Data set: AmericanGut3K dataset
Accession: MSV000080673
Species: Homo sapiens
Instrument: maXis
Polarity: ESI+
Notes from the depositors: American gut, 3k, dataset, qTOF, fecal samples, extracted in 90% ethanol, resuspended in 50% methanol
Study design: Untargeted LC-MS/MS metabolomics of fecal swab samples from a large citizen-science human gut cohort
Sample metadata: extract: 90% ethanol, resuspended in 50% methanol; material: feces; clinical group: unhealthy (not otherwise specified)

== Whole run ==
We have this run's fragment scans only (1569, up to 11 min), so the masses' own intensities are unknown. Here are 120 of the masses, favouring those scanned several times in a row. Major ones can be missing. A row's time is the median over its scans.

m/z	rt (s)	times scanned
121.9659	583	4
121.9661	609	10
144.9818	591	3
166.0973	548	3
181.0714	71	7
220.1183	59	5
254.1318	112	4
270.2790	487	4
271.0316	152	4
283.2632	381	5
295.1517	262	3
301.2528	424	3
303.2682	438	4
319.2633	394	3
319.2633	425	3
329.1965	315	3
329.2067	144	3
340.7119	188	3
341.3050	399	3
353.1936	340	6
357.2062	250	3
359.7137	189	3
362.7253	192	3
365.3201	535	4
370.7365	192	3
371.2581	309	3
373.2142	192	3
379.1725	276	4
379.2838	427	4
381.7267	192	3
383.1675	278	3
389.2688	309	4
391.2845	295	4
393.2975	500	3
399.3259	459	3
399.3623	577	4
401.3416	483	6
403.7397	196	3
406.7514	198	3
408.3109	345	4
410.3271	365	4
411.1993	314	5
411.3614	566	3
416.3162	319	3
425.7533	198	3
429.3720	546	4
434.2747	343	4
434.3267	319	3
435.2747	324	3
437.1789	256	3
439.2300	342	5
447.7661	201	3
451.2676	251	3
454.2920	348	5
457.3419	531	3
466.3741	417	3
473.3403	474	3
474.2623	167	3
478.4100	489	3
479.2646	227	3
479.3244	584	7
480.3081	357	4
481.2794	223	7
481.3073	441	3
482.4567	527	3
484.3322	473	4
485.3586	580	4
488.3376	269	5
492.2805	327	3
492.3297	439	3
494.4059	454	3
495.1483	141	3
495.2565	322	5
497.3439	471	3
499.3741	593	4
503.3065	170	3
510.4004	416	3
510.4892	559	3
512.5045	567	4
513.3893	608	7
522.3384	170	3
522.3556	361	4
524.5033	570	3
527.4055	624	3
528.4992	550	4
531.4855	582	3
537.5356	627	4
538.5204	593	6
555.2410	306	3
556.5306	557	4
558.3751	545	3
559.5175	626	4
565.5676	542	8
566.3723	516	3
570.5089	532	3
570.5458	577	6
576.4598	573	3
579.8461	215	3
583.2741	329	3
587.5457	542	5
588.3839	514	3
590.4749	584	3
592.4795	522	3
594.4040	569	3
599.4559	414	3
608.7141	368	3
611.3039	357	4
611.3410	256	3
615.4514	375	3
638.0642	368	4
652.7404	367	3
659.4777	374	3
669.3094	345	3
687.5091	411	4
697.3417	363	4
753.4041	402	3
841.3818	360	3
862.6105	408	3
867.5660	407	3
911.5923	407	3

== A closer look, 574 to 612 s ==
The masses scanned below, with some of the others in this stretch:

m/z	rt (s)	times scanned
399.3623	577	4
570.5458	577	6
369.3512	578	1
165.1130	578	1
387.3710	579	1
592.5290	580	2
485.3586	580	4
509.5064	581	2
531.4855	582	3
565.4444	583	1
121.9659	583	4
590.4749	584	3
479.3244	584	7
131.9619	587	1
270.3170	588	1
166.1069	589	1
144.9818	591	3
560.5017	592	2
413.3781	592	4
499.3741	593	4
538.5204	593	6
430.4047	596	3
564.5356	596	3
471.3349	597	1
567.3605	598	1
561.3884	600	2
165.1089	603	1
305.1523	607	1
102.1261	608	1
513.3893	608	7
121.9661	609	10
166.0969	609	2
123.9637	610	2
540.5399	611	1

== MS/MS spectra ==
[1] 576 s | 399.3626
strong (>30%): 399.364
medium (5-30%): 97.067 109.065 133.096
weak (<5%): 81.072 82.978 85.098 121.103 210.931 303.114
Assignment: Best ion formula, uncertain: C28H47O+.

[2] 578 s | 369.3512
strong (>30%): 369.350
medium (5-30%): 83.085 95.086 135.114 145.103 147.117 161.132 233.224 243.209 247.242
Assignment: Composition C27H45+; not identified further.

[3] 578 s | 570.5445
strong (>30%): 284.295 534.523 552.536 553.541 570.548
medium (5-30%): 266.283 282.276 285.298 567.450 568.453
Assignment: C35H72NO4+; most likely C35H71NO4 as [M+H]+. No structure assigned. Confidence 0.81.
Peaks:
- 266.283 C18H36N+
- 284.295 C18H38NO+
- 534.523 C35H68NO2+ (2 H2O lost)
- 552.536 C35H70NO3+ (H2O lost)
- 570.548 C35H72NO4+ precursor

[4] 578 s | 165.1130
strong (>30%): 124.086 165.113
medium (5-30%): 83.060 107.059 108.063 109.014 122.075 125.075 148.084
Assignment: Composition C8H13N4+; not identified further. This scan alone may not settle the call. Confidence 0.93.
Peaks:
- 83.060 C4H7N2+ (C4H6N2 lost)
- 124.086 C6H10N3+ (C2H3N lost)
- 165.113 C8H13N4+ precursor

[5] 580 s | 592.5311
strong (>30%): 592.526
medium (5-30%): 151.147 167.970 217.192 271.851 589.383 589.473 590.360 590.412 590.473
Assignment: Comes out with scan 3, and the two masses fit one molecule, C35H71NO4, as [M+H]+ there and [M+Na]+ here. Going by this scan only: Best ion formula, uncertain: C37H70NO4+. This scan alone may not settle the call.

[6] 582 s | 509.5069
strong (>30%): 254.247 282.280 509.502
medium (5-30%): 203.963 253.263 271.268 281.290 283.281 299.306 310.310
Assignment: C32H65N2O2+; most likely C32H64N2O2 as [M+H]+. No structure assigned. Confidence 0.91. Class: Fatty Acyls.
Peaks:
- 253.263 C16H33N2+
- 254.247 C16H32NO+
- 282.280 C18H36NO+
- 299.306 C18H39N2O+
- 310.310 C20H40NO+
- 509.502 C32H65N2O2+ precursor
Ranked candidates for C32H64N2O2 [M+H]+:
- N-[2-(tetradecanoylamino)ethyl]hexadecanamide, CCCCCCCCCCCCCCCC(=O)NCCNC(=O)CCCCCCCCCCCCC 0.50
- something else 0.50

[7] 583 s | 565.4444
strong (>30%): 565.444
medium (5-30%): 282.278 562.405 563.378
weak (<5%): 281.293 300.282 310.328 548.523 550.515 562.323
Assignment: Best ion formula, uncertain: C32H62NaO6+. This ion alone may not settle the call.

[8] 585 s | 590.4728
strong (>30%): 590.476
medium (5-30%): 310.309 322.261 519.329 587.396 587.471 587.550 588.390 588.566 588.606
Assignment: Best ion formula, uncertain: C34H65NNaO5+. This ion alone may not settle the call.

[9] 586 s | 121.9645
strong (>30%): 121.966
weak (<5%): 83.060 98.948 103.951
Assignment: Reads as inorganic or metal-containing ion. This scan alone may not settle the call. Confidence 0.72.

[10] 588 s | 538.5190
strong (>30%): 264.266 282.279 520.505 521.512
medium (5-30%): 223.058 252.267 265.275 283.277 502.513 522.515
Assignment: Level 3: Cer 18:1;O2/16:0 | C34H67NO3 | [M+H]+.
Peaks:
- 252.267 C17H34N+
- 264.266 C18H34N+
- 282.279 C18H36NO+
- 520.505 C34H66NO2+ (H2O lost)

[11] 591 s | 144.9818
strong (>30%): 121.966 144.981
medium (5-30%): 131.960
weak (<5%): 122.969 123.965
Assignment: Reads as inorganic or metal-containing ion. Confidence 0.80.

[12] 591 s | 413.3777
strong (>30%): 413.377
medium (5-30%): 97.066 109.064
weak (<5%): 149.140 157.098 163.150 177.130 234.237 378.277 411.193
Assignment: Best ion formula, uncertain: C29H49O+.

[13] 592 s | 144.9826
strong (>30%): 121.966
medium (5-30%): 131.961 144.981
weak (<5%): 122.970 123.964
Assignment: Reads as inorganic or metal-containing ion. Confidence 0.80.

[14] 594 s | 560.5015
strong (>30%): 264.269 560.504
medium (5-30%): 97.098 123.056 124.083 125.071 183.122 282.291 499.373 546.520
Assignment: Comes out with scan 10, and the two masses fit one molecule, C34H67NO3, as [M+H]+ there and [M+Na]+ here. From this scan alone: Composition C36H66NO3+; not identified further. This scan alone may not settle the call.

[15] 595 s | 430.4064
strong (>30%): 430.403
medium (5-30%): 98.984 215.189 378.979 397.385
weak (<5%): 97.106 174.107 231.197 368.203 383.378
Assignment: Best ion formula, uncertain: C29H52NO+. This scan alone may not settle the call.

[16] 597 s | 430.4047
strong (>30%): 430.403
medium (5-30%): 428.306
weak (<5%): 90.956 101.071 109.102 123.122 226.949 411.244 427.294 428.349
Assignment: Best ion formula, uncertain: C29H52NO+. This scan alone may not settle the call.

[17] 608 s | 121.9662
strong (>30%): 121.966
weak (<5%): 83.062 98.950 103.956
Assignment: Reads as inorganic or metal-containing ion. This scan alone may not settle the call. Confidence 0.68.

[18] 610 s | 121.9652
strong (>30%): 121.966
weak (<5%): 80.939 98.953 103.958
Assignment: Reads as inorganic or metal-containing ion. This scan alone may not settle the call. Confidence 0.55.

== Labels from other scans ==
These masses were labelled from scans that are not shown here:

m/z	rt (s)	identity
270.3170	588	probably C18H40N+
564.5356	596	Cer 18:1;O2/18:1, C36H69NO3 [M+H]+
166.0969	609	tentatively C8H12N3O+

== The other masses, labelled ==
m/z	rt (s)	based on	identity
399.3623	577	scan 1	tentatively C28H47O+
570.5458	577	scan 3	probably C35H71NO4 [M+H]+
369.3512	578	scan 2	probably C27H45+
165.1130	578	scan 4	probably C8H13N4+
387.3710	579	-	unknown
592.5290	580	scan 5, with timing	tentatively C37H70NO4+, though it may just be [M+Na]+ of the molecule that gives 570.5458 (C35H71NO4)
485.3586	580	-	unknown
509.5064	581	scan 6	probably C32H64N2O2 [M+H]+
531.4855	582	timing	probably [M+Na]+ of the molecule that gives 509.5064 (C32H64N2O2)
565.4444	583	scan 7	tentatively C32H62NaO6+
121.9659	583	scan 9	probably an inorganic or metal-containing ion
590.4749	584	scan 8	tentatively C34H65NNaO5+
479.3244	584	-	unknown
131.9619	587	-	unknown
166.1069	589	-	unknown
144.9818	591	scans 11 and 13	probably an inorganic or metal-containing ion
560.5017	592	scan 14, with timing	probably C36H66NO3+, though it may just be [M+Na]+ of the molecule that gives 538.5204 (Cer 18:1;O2/16:0)
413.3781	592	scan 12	tentatively C29H49O+
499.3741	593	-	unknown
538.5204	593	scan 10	Cer 18:1;O2/16:0, C34H67NO3 [M+H]+
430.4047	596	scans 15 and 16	tentatively C29H52NO+
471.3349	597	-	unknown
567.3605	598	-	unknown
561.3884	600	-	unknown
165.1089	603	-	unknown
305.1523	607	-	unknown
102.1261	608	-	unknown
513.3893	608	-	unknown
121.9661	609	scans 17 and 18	probably an inorganic or metal-containing ion
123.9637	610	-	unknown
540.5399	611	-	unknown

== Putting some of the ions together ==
- At 581 s, 2 masses probably come from one molecule, C32H64N2O2: 509.5064 [M+H]+ and 531.4855 [M+Na]+.